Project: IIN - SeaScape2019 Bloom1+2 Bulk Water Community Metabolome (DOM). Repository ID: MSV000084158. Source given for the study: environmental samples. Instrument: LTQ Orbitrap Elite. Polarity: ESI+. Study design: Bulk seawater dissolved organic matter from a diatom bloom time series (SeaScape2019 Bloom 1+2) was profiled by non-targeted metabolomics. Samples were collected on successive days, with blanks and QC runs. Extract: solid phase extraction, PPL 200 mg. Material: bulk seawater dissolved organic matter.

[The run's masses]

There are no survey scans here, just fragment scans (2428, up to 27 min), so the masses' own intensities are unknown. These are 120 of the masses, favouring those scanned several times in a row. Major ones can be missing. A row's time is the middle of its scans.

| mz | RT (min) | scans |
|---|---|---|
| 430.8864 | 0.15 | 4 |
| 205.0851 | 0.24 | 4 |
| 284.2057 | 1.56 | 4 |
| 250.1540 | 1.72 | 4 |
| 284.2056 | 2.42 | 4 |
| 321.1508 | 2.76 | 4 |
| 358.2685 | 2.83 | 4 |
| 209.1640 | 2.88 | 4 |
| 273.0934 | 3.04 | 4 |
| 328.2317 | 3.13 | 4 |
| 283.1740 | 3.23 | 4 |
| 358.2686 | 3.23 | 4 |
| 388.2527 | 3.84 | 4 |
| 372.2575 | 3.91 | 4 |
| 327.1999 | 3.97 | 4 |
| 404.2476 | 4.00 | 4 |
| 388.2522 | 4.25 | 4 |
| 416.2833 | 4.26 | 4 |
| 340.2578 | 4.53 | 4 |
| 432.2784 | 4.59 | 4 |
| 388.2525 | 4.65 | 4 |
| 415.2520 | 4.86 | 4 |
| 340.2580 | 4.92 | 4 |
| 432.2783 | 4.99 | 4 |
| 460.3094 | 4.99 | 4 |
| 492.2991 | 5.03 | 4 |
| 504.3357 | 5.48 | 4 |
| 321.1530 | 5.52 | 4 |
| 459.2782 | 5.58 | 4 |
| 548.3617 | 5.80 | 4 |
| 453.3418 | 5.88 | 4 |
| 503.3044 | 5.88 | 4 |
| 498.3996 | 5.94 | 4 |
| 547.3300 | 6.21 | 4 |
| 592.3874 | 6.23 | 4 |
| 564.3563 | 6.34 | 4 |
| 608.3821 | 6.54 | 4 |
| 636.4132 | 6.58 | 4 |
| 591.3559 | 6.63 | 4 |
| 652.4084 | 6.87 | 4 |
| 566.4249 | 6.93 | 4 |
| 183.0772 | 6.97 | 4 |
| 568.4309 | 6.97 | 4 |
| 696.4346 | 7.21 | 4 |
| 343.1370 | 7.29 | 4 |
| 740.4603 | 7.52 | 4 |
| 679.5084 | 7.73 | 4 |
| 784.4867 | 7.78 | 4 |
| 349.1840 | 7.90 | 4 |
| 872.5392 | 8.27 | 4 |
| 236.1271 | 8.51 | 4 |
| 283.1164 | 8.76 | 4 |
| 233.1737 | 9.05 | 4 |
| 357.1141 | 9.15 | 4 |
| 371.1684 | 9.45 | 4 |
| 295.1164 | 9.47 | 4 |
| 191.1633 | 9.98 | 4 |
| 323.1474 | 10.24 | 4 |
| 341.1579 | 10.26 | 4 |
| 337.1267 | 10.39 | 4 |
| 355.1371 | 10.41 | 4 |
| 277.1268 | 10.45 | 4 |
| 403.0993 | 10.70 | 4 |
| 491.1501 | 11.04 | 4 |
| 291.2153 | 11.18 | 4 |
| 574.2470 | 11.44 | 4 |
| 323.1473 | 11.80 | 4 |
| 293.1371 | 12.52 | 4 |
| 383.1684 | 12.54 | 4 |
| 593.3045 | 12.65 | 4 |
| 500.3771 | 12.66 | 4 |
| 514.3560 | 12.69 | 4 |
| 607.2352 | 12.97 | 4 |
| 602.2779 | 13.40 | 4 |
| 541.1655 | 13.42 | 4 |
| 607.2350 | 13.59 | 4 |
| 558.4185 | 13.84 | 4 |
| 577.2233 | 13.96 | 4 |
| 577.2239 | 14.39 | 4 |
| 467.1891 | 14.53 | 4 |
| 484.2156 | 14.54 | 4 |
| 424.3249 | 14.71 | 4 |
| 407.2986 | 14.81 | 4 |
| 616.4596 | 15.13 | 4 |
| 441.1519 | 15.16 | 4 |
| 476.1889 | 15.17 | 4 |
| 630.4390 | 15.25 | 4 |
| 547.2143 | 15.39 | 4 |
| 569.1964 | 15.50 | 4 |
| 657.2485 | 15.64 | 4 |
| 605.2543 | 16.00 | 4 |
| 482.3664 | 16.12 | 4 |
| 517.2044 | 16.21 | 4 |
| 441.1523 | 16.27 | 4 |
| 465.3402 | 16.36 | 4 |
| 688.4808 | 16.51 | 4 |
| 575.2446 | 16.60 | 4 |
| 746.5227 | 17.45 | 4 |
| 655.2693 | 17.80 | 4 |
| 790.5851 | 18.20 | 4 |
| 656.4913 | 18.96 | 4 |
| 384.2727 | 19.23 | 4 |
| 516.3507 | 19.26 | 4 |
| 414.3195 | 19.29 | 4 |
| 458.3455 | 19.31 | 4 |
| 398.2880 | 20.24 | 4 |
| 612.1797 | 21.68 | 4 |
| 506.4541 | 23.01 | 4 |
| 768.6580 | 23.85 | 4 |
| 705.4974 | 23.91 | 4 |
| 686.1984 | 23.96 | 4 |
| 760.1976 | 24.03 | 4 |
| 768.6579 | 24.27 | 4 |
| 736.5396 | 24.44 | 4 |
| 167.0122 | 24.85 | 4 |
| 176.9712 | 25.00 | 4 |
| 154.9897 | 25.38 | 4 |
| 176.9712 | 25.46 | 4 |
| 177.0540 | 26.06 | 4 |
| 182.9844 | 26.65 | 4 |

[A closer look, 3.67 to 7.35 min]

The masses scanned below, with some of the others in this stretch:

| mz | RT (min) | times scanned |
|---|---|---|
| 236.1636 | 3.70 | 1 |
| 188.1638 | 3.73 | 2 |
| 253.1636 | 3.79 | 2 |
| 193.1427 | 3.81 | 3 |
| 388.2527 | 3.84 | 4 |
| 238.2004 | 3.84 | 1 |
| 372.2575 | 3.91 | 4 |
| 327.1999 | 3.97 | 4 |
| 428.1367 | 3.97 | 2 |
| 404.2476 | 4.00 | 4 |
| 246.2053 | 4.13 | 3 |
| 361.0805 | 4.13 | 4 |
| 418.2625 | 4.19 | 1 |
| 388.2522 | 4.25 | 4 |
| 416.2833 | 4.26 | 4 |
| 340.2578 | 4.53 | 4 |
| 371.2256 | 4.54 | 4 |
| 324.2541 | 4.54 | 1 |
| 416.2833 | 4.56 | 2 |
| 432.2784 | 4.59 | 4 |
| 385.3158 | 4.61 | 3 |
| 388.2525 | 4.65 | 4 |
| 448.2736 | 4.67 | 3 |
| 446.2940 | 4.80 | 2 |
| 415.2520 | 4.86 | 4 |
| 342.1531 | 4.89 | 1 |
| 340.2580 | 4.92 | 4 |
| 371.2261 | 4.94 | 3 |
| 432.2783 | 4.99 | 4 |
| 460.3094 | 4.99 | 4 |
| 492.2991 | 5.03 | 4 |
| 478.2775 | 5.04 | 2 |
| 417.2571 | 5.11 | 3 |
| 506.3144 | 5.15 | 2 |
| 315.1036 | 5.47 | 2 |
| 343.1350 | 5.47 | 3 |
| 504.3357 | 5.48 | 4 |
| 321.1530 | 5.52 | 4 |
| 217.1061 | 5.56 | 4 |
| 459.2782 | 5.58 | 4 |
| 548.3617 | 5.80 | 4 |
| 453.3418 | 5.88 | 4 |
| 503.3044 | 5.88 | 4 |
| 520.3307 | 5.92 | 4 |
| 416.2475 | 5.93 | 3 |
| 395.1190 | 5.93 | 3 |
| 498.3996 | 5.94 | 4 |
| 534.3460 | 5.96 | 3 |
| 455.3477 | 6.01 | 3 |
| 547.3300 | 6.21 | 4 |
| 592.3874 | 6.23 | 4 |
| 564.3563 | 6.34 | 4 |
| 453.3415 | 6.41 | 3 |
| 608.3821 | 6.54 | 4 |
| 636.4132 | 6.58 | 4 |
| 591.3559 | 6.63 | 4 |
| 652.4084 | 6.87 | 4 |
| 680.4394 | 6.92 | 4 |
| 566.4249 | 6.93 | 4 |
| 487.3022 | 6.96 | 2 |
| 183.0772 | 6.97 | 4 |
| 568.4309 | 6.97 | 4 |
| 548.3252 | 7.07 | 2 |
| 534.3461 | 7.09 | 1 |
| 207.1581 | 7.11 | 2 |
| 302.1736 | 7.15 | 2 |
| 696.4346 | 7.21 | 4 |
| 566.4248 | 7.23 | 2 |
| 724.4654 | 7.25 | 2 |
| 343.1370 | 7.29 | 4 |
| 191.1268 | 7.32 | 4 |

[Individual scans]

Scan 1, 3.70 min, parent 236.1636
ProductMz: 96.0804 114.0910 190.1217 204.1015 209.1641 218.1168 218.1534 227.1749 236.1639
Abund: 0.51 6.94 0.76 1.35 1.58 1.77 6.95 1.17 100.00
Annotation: Ion formula C14H22NO2+; adduct and structure open.
Peak assignments: m/z 236.1639 C14H22NO2+ (precursor); m/z 218.1534 C14H20NO+ (H2O lost); m/z 190.1217 C12H16NO+ (C2H6O lost); m/z 114.0910 C6H12NO+; m/z 96.0804 C6H10N+
Candidates for C14H21NO2 [M+H]+, with the chance of each: 2-[(2S)-2-hydroxy-2-phenylethyl]-1-methylpiperidin-3-ol, CN1CCCC(O)C1CC(O)c1ccccc1 (0.42); 4-(3,4-dimethylphenoxy)-1-methylpiperidin-3-ol, Cc1ccc(OC2CCN(C)CC2O)cc1C (0.06); 2-[(2S)-2-hydroxy-2-phenylethyl]-1-methylpiperidin-4-ol, CN1CCC(O)CC1CC(O)c1ccccc1 (0.05); none of these (0.47)

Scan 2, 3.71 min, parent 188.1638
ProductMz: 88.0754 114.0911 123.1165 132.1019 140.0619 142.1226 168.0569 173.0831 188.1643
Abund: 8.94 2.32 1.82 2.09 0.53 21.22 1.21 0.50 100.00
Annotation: C10H22NO2+; most likely C10H21NO2 as [M+H]+. No structure assigned.
Peak assignments: m/z 188.1643 C10H22NO2+ (precursor); m/z 142.1226 C8H16NO+ (C2H6O lost); m/z 132.1019 C6H14NO2+ (C4H8 lost); m/z 123.1165 C9H15+; m/z 114.0911 C6H12NO+ (C4H10O lost); m/z 88.0754 C4H10NO+

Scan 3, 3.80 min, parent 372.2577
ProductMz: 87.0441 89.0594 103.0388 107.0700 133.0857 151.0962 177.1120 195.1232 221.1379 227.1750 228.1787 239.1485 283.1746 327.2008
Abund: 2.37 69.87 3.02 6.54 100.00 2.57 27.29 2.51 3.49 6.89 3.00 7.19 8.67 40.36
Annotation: C16H38NO8+; most likely C16H34O8 as [M+NH4]+. No structure assigned.
Peak assignments: m/z 327.2008 C14H31O8+ (C2H7N lost); m/z 283.1746 C12H27O7+ (C4H11NO lost); m/z 239.1485 C10H23O6+; m/z 177.1120 C8H17O4+; m/z 133.0857 C6H13O3+; m/z 107.0700 C4H11O3+; m/z 89.0594 C4H9O2+
Candidates for C16H34O8 [M+NH4]+, with the chance of each: CCOCCOCCOCCOCCOCCOCCOCCO (0.20); none of these (0.80)

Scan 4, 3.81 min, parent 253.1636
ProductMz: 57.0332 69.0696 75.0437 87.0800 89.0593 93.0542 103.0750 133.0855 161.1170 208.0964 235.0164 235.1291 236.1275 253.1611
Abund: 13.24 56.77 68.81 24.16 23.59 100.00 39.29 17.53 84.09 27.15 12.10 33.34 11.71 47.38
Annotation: C11H25O6+; most likely C11H24O6 as [M+H]+. No structure assigned.
Peak assignments: m/z 253.1611 C11H25O6+ (precursor); m/z 161.1170 C8H17O3+ (C3H8O3 lost); m/z 133.0855 C6H13O3+; m/z 103.0750 C5H11O2+; m/z 93.0542 C3H9O3+; m/z 89.0593 C4H9O2+; m/z 87.0800 C5H11O+; m/z 75.0437 C3H7O2+; m/z 69.0696 C5H9+; m/z 57.0332 C3H5O+

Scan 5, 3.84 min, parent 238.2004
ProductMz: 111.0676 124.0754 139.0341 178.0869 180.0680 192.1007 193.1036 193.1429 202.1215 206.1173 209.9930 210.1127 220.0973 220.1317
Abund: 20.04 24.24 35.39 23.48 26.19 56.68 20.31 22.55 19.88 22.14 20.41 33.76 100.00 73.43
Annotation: Best ion formula, uncertain: C11H28NO4+. This spectrum alone may not be enough to confirm it.

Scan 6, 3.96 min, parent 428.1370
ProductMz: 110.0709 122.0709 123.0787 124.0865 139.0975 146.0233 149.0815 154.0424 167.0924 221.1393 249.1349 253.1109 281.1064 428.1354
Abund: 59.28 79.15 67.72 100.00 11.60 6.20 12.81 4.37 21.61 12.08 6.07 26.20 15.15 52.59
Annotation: Tentative formulas, best first: C20H22N5O4S+, score 0.60. Top candidate: [M+H]+ of C20H21N5O4S. If C20H22N5O4S+: fragment formulas: 281.1064 C12H17N4O2S+, 253.1109 C11H17N4OS+, 167.0924 C7H11N4O+, 154.0424 C6H8N3S+, 149.0815 C7H9N4+, 139.0975 C6H11N4+, 124.0865 C6H10N3+, 122.0709 C6H8N3+, 110.0709 C5H8N3+.

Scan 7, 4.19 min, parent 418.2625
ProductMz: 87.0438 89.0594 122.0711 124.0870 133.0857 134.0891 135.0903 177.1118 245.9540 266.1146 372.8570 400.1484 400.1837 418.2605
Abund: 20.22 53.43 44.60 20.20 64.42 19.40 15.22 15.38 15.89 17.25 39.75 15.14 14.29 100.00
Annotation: Fragments with one fitting formula: 133.0857 C6H13O3+, 122.0711 C6H8N3+, 89.0594 C4H9O2+, 87.0438 C4H7O2+. Often a marker: 133.0857 (polyethylene glycol unit), 89.0594 (polyethylene glycol unit); isomers are possible.

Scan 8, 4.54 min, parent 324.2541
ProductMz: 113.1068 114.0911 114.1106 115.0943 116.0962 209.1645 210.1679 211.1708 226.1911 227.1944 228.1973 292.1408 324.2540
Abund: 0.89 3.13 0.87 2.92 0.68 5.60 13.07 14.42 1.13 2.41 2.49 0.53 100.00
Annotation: Fragments with one fitting formula: 114.0911 C6H12NO+, 113.1068 C6H13N2+.

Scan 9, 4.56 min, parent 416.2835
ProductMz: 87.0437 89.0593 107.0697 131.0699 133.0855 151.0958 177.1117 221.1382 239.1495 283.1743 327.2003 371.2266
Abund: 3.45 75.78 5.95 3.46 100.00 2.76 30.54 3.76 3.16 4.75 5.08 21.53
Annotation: C18H42NO9+; most likely C18H38O9 as [M+NH4]+. No structure assigned.
Peak assignments: m/z 371.2266 C16H35O9+ (C2H7N lost); m/z 327.2003 C14H31O8+ (C4H11NO lost); m/z 283.1743 C12H27O7+; m/z 177.1117 C8H17O4+; m/z 133.0855 C6H13O3+; m/z 107.0697 C4H11O3+; m/z 89.0593 C4H9O2+
Candidates for C18H38O9 [M+NH4]+, with the chance of each: 3,6,9,12,15,18,21,24-octaoxahexacosan-1-ol, CCOCCOCCOCCOCCOCCOCCOCCOCCO (0.41); none of these (0.59)

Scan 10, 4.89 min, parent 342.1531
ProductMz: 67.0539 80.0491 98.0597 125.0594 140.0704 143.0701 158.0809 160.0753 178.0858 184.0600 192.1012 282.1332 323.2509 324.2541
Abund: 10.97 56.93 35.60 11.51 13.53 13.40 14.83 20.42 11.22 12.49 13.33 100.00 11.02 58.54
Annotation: C16H24NO7+; most likely C16H23NO7 as [M+H]+. No structure assigned.
Peak assignments: m/z 282.1332 C14H20NO5+ (C2H4O2 lost); m/z 192.1012 C11H14NO2+; m/z 184.0600 C8H10NO4+; m/z 178.0858 C10H12NO2+; m/z 160.0753 C10H10NO+; m/z 158.0809 C7H12NO3+; m/z 143.0701 C7H11O3+; m/z 140.0704 C7H10NO2+; m/z 125.0594 C7H9O2+; m/z 98.0597 C5H8NO+; m/z 80.0491 C5H6N+; m/z 67.0539 C5H7+

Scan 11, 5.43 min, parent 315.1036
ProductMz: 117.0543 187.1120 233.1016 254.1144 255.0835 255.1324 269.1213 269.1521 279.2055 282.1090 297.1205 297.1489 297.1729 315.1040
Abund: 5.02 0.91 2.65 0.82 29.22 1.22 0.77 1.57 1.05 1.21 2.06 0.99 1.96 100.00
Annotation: C12H20NaO8+; most likely C12H20O8 as [M+Na]+. No structure assigned. Another ion of the same compound would help confirm this.
Peak assignments: m/z 315.1040 C12H20NaO8+ (precursor); m/z 255.0835 C10H16NaO6+ (C2H4O2 lost); m/z 233.1016 C10H17O6+ (C2H3NaO2 lost); m/z 117.0543 C5H9O3+

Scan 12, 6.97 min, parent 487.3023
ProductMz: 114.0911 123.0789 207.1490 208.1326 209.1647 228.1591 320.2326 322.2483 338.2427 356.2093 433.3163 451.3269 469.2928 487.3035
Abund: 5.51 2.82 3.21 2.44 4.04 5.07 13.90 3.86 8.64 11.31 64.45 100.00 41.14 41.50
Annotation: Tentative formulas, best first: C24H44ClN4O4+, score 0.13. Precursor loses H2O to 469.2928, HCl to 451.3269. Fragments with one fitting formula: 114.0911 C6H12NO+.

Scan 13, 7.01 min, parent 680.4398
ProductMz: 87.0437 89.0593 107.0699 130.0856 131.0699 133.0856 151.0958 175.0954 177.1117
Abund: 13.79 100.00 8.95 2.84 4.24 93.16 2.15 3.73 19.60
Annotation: C30H66NO15+; most likely C30H62O15 as [M+NH4]+. No structure assigned. Likely class: Organooxygen compounds.
Peak assignments: m/z 177.1117 C8H17O4+; m/z 133.0856 C6H13O3+; m/z 131.0699 C6H11O3+; m/z 107.0699 C4H11O3+; m/z 89.0593 C4H9O2+; m/z 87.0437 C4H7O2+
Candidates for C30H62O15 [M+NH4]+, with the chance of each: CCOCCOCCOCCOCCOCCOCCOCCOCCOCCOCCOCCOCCOCCOCCO (0.43); OCCOCCOCCOCCOCCOCCOCCCCOCCOCCOCCOCCOCCOCCOCCO (0.17); none of these (0.40)

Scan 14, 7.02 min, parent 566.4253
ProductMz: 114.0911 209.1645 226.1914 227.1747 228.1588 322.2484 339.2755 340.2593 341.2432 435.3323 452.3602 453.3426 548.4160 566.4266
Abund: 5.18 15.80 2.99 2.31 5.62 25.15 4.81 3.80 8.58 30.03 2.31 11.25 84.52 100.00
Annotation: Tentatively O=C1CCCCCNC(=O)CCCCCNC(=O)CCCCCNC(=O)CCCCCNC(=O)CCCCCN1 (C30H55N5O5, [M+H]+).
Peak assignments: m/z 566.4266 C30H56N5O5+ (precursor); m/z 548.4160 C30H54N5O4+ (H2O lost); m/z 453.3426 C24H45N4O4+; m/z 435.3323 C24H43N4O3+; m/z 341.2432 C18H33N2O4+; m/z 340.2593 C18H34N3O3+; m/z 339.2755 C18H35N4O2+; m/z 322.2484 C18H32N3O2+; m/z 228.1588 C12H22NO3+; m/z 209.1645 C12H21N2O+; m/z 114.0911 C6H12NO+
Candidates for C30H55N5O5 [M+H]+, with the chance of each: O=C1CCCCCNC(=O)CCCCCNC(=O)CCCCCNC(=O)CCCCCNC(=O)CCCCCN1 (0.57); none of these (0.43)

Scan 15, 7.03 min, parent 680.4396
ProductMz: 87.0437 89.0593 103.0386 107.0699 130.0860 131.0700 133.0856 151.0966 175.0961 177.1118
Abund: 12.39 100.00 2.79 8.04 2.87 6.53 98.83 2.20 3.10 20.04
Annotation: C30H66NO15+; most likely C30H62O15 as [M+NH4]+. No structure assigned.
Peak assignments: m/z 177.1118 C8H17O4+; m/z 133.0856 C6H13O3+; m/z 131.0700 C6H11O3+; m/z 107.0699 C4H11O3+; m/z 89.0593 C4H9O2+; m/z 87.0437 C4H7O2+
Candidates for C30H62O15 [M+NH4]+, with the chance of each: CCOCCOCCOCCOCCOCCOCCOCCOCCOCCOCCOCCOCCOCCOCCO (0.43); OCCOCCOCCOCCOCCOCCOCCCCOCCOCCOCCOCCOCCOCCOCCO (0.17); none of these (0.40)

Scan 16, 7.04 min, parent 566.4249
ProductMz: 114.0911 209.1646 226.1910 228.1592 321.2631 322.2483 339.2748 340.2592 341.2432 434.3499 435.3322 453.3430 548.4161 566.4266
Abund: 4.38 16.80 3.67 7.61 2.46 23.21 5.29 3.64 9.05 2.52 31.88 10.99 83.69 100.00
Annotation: Tentatively O=C1CCCCCNC(=O)CCCCCNC(=O)CCCCCNC(=O)CCCCCNC(=O)CCCCCN1 (C30H55N5O5, [M+H]+).
Peak assignments: m/z 566.4266 C30H56N5O5+ (precursor); m/z 548.4161 C30H54N5O4+ (H2O lost); m/z 453.3430 C24H45N4O4+; m/z 435.3322 C24H43N4O3+; m/z 341.2432 C18H33N2O4+; m/z 340.2592 C18H34N3O3+; m/z 339.2748 C18H35N4O2+; m/z 322.2483 C18H32N3O2+; m/z 228.1592 C12H22NO3+; m/z 226.1910 C12H24N3O+; m/z 209.1646 C12H21N2O+; m/z 114.0911 C6H12NO+
Candidates for C30H55N5O5 [M+H]+, with the chance of each: O=C1CCCCCNC(=O)CCCCCNC(=O)CCCCCNC(=O)CCCCCNC(=O)CCCCCN1 (0.57); none of these (0.43)

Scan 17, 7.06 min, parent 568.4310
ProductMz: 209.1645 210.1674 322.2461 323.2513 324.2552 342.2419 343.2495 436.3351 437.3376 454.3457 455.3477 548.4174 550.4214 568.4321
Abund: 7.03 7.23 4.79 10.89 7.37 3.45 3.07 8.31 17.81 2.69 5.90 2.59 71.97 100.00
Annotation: Best ion formula, uncertain: C30H56N5O5+. What was isolated is the M+2 isotope of that ion.

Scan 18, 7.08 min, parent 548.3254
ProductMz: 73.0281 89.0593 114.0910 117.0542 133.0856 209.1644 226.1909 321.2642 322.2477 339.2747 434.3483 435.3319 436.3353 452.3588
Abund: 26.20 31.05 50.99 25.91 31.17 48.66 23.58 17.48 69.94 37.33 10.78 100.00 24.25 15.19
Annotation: Best ion formula, uncertain: C23H50NO13+.

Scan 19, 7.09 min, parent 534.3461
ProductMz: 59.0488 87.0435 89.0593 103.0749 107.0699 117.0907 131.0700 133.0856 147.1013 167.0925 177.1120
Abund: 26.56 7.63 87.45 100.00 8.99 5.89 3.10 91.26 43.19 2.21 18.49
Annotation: Likely COCCOCCOCCOCCOCCOCCOCCOCCOCCOCCOCCO (C23H48O12, [M+NH4]+).
Peak assignments: m/z 177.1120 C8H17O4+; m/z 147.1013 C7H15O3+; m/z 133.0856 C6H13O3+; m/z 117.0907 C6H13O2+; m/z 107.0699 C4H11O3+; m/z 103.0749 C5H11O2+; m/z 89.0593 C4H9O2+; m/z 87.0435 C4H7O2+; m/z 59.0488 C3H7O+
Candidates for C23H48O12 [M+NH4]+, with the chance of each: COCCOCCOCCOCCOCCOCCOCCOCCOCCOCCOCCO (0.72); none of these (0.28)

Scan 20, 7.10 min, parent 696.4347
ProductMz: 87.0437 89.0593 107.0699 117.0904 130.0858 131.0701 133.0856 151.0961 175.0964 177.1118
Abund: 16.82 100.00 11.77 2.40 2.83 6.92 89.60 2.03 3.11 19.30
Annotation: Likely HO-PEG15-OH, OCCOCCOCCOCCOCCOCCOCCOCCOCCOCCOCCOCCOCCOCCOCCO (C30H62O16, [M+NH4]+).
Peak assignments: m/z 177.1118 C8H17O4+; m/z 133.0856 C6H13O3+; m/z 131.0701 C6H11O3+; m/z 107.0699 C4H11O3+; m/z 89.0593 C4H9O2+; m/z 87.0437 C4H7O2+
Candidates for C30H62O16 [M+NH4]+, with the chance of each: HO-PEG15-OH, OCCOCCOCCOCCOCCOCCOCCOCCOCCOCCOCCOCCOCCOCCOCCO (0.89); none of these (0.11)

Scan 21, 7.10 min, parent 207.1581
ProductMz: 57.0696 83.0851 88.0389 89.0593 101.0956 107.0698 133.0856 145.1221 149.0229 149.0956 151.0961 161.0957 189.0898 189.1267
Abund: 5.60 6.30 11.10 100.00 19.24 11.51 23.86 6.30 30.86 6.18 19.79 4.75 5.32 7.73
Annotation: Tentatively Triethylene glycol monobutyl ether, CCCCOCCOCCOCCO (C10H22O4, [M+H]+). Likely class: Organooxygen compounds.
Peak assignments: m/z 151.0961 C6H15O4+ (C4H8 lost); m/z 145.1221 C8H17O2+ (C2H6O2 lost); m/z 133.0856 C6H13O3+ (C4H10O lost); m/z 107.0698 C4H11O3+; m/z 101.0956 C6H13O+; m/z 89.0593 C4H9O2+; m/z 83.0851 C6H11+; m/z 57.0696 C4H9+
Candidates for C10H22O4 [M+H]+, with the chance of each: Triethylene glycol monobutyl ether, CCCCOCCOCCOCCO (0.63); none of these (0.37)

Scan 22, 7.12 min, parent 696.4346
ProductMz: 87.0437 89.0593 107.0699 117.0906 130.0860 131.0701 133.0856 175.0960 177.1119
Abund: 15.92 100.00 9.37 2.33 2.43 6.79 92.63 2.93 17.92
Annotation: Likely HO-PEG15-OH, OCCOCCOCCOCCOCCOCCOCCOCCOCCOCCOCCOCCOCCOCCOCCO (C30H62O16, [M+NH4]+).
Peak assignments: m/z 177.1119 C8H17O4+; m/z 133.0856 C6H13O3+; m/z 131.0701 C6H11O3+; m/z 107.0699 C4H11O3+; m/z 89.0593 C4H9O2+; m/z 87.0437 C4H7O2+
Candidates for C30H62O16 [M+NH4]+, with the chance of each: HO-PEG15-OH, OCCOCCOCCOCCOCCOCCOCCOCCOCCOCCOCCOCCOCCOCCOCCO (0.89); none of these (0.11)

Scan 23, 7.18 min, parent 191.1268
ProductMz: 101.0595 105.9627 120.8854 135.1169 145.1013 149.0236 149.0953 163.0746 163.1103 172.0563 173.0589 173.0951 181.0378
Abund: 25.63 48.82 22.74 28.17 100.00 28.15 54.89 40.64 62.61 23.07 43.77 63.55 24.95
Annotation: Best ion formula, uncertain: C9H19O4+. This spectrum alone may not be enough to confirm it.

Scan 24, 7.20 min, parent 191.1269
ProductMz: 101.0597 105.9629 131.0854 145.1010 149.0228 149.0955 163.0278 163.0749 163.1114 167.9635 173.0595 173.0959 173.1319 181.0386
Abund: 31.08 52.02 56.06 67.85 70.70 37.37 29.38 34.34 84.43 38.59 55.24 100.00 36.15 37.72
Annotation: Best ion formula, uncertain: C9H19O4+. This spectrum alone may not be enough to confirm it.

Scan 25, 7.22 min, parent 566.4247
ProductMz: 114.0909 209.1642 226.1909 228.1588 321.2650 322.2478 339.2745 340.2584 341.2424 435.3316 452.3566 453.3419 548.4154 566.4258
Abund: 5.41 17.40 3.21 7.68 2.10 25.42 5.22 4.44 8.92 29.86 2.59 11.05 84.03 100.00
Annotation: Tentatively O=C1CCCCCNC(=O)CCCCCNC(=O)CCCCCNC(=O)CCCCCNC(=O)CCCCCN1 (C30H55N5O5, [M+H]+).
Peak assignments: m/z 566.4258 C30H56N5O5+ (precursor); m/z 548.4154 C30H54N5O4+ (H2O lost); m/z 453.3419 C24H45N4O4+; m/z 435.3316 C24H43N4O3+; m/z 341.2424 C18H33N2O4+; m/z 340.2584 C18H34N3O3+; m/z 339.2745 C18H35N4O2+; m/z 322.2478 C18H32N3O2+; m/z 228.1588 C12H22NO3+; m/z 209.1642 C12H21N2O+; m/z 114.0909 C6H12NO+
Candidates for C30H55N5O5 [M+H]+, with the chance of each: O=C1CCCCCNC(=O)CCCCCNC(=O)CCCCCNC(=O)CCCCCNC(=O)CCCCCN1 (0.57); none of these (0.43)

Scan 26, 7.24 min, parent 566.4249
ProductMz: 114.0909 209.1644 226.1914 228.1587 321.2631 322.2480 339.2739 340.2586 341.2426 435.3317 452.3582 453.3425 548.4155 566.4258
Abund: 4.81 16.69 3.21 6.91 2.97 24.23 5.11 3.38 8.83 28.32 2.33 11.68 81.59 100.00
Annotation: Tentatively O=C1CCCCCNC(=O)CCCCCNC(=O)CCCCCNC(=O)CCCCCNC(=O)CCCCCN1 (C30H55N5O5, [M+H]+).
Peak assignments: m/z 566.4258 C30H56N5O5+ (precursor); m/z 548.4155 C30H54N5O4+ (H2O lost); m/z 453.3425 C24H45N4O4+; m/z 435.3317 C24H43N4O3+; m/z 341.2426 C18H33N2O4+; m/z 340.2586 C18H34N3O3+; m/z 339.2739 C18H35N4O2+; m/z 322.2480 C18H32N3O2+; m/z 228.1587 C12H22NO3+; m/z 209.1644 C12H21N2O+; m/z 114.0909 C6H12NO+
Candidates for C30H55N5O5 [M+H]+, with the chance of each: O=C1CCCCCNC(=O)CCCCCNC(=O)CCCCCNC(=O)CCCCCNC(=O)CCCCCN1 (0.57); none of these (0.43)

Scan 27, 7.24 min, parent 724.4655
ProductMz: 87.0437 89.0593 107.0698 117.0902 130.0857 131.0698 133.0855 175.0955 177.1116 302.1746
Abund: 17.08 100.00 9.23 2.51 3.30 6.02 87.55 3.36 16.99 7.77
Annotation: Best ion formula, uncertain: C32H70NO16+.
Peak assignments: m/z 302.1746 C18H24NO3+; m/z 177.1116 C8H17O4+; m/z 133.0855 C6H13O3+; m/z 131.0698 C6H11O3+; m/z 107.0698 C4H11O3+; m/z 89.0593 C4H9O2+; m/z 87.0437 C4H7O2+
Candidates for C32H66O16 [M+NH4]+, with the chance of each: OCCOCCOCCOCCOCCOCCOCCOCCCCOCCOCCOCCOCCOCCOCCOCCO (in silico) (0.11); CCOCCOCCOCCOCCOCCOCCOCCOCCOCCOCCOCCOCCOCCOCCOCCO (0.04); none of these (0.85)

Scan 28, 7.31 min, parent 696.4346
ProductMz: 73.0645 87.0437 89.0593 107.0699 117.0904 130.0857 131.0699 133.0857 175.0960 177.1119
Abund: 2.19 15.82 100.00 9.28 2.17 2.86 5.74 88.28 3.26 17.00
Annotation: Likely HO-PEG15-OH, OCCOCCOCCOCCOCCOCCOCCOCCOCCOCCOCCOCCOCCOCCOCCO (C30H62O16, [M+NH4]+).
Peak assignments: m/z 177.1119 C8H17O4+; m/z 133.0857 C6H13O3+; m/z 131.0699 C6H11O3+; m/z 107.0699 C4H11O3+; m/z 89.0593 C4H9O2+; m/z 87.0437 C4H7O2+
Candidates for C30H62O16 [M+NH4]+, with the chance of each: HO-PEG15-OH, OCCOCCOCCOCCOCCOCCOCCOCCOCCOCCOCCOCCOCCOCCOCCO (0.89); none of these (0.11)

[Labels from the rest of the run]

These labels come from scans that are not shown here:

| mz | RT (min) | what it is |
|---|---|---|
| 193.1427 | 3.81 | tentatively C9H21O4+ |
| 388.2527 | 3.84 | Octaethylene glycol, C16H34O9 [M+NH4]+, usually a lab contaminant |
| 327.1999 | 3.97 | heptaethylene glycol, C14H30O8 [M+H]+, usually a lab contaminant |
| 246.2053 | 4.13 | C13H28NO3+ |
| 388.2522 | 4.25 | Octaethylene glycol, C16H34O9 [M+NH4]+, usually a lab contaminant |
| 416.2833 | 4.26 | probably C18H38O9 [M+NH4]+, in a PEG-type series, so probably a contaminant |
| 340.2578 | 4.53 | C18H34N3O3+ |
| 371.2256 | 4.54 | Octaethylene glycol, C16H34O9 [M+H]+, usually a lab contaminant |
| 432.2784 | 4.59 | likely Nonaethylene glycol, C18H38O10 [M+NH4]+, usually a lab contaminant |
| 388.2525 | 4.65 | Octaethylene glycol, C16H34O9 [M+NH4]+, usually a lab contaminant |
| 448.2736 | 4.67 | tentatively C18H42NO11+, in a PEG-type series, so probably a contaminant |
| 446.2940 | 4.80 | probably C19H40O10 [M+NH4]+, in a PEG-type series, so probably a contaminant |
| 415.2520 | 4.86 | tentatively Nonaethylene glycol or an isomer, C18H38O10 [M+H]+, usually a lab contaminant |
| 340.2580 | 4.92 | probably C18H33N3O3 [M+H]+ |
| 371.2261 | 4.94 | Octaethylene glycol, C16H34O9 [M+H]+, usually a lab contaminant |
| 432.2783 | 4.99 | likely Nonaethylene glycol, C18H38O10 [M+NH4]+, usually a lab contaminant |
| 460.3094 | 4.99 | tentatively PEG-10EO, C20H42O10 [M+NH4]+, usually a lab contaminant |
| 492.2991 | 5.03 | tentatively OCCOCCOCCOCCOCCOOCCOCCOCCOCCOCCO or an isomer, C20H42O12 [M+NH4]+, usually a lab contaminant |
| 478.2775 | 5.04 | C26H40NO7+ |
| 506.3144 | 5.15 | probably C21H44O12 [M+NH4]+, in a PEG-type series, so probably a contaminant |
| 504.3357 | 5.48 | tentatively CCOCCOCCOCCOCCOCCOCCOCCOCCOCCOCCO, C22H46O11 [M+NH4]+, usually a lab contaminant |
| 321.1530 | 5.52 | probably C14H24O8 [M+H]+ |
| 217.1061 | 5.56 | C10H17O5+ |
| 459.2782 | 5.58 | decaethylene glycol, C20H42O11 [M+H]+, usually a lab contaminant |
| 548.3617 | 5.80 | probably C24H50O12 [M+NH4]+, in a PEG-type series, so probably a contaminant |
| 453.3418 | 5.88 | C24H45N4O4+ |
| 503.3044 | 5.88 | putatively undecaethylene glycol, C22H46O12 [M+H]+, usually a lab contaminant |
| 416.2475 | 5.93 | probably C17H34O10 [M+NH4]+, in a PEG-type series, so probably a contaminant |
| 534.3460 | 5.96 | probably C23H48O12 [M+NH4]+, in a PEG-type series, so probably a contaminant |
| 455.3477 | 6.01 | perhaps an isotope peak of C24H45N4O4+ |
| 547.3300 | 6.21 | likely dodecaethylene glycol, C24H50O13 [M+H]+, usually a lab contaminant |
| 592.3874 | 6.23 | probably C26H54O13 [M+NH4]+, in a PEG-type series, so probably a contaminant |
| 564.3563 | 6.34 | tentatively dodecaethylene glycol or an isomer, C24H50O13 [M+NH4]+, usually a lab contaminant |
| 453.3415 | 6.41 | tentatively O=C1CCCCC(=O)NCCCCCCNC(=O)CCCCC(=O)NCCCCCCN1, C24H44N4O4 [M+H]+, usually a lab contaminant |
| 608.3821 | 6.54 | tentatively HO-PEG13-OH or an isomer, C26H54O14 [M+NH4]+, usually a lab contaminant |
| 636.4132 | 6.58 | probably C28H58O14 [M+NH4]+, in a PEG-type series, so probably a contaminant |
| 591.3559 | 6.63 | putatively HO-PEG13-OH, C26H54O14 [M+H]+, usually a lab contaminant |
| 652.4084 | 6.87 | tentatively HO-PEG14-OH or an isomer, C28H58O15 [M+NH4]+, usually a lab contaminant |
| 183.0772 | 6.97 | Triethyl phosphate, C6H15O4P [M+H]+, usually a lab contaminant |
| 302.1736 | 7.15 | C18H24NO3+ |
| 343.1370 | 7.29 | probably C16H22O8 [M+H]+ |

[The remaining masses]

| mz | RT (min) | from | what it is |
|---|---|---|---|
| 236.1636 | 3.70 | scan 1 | C14H22NO2+ |
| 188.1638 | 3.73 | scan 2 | probably C10H21NO2 [M+H]+ |
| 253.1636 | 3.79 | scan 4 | probably C11H24O6 [M+H]+ |
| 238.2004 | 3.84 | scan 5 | tentatively C11H28NO4+ |
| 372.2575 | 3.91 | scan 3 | probably C16H34O8 [M+NH4]+, in a PEG-type series, so probably a contaminant |
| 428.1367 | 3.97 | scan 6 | unlabelled |
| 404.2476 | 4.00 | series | probably a PEG-type polymer or detergent, one of a series 44.026 Da apart in neutral mass |
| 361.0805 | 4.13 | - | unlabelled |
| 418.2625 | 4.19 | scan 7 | unlabelled |
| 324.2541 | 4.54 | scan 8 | unlabelled |
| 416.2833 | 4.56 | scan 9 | probably C18H38O9 [M+NH4]+, in a PEG-type series, so probably a contaminant |
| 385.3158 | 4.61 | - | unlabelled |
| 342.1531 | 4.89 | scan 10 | probably C16H23NO7 [M+H]+ |
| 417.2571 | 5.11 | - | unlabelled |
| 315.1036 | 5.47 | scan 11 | probably C12H20O8 [M+Na]+ |
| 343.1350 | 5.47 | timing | probably [M+Na]+ of the molecule that gives 321.1530 (C14H24O8) |
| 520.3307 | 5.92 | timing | probably [M+NH4]+ of the molecule that gives 503.3044 (putatively undecaethylene glycol), usually a lab contaminant |
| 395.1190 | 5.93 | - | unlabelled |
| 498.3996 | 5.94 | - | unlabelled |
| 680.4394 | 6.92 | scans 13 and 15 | probably C30H62O15 [M+NH4]+, in a PEG-type series, so probably a contaminant |
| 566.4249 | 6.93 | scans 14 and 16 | tentatively O=C1CCCCCNC(=O)CCCCCNC(=O)CCCCCNC(=O)CCCCCNC(=O)CCCCCN1, C30H55N5O5 [M+H]+, usually a lab contaminant |
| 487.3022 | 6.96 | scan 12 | unlabelled |
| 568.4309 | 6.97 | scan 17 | perhaps an isotope peak of C30H56N5O5+ |
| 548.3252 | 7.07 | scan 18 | tentatively C23H50NO13+, in a PEG-type series, so probably a contaminant |
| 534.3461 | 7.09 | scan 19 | likely COCCOCCOCCOCCOCCOCCOCCOCCOCCOCCOCCO, C23H48O12 [M+NH4]+, usually a lab contaminant |
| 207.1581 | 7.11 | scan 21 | tentatively Triethylene glycol monobutyl ether, C10H22O4 [M+H]+, usually a lab contaminant |
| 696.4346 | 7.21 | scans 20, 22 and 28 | likely HO-PEG15-OH, C30H62O16 [M+NH4]+, usually a lab contaminant |
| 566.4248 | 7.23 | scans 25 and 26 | tentatively O=C1CCCCCNC(=O)CCCCCNC(=O)CCCCCNC(=O)CCCCCNC(=O)CCCCCN1, C30H55N5O5 [M+H]+, usually a lab contaminant |
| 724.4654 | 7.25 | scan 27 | tentatively C32H70NO16+, in a PEG-type series, so probably a contaminant |
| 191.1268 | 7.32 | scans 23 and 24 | tentatively C9H19O4+ |

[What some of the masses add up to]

- At 5.52 min, 2 masses probably come from one molecule, C14H24O8: 321.1530 [M+H]+ and 343.1350 [M+Na]+.
- At 5.88 min, 2 masses probably come from one molecule, putatively undecaethylene glycol (C22H46O12), usually a lab contaminant: 503.3044 [M+H]+ and 520.3307 [M+NH4]+.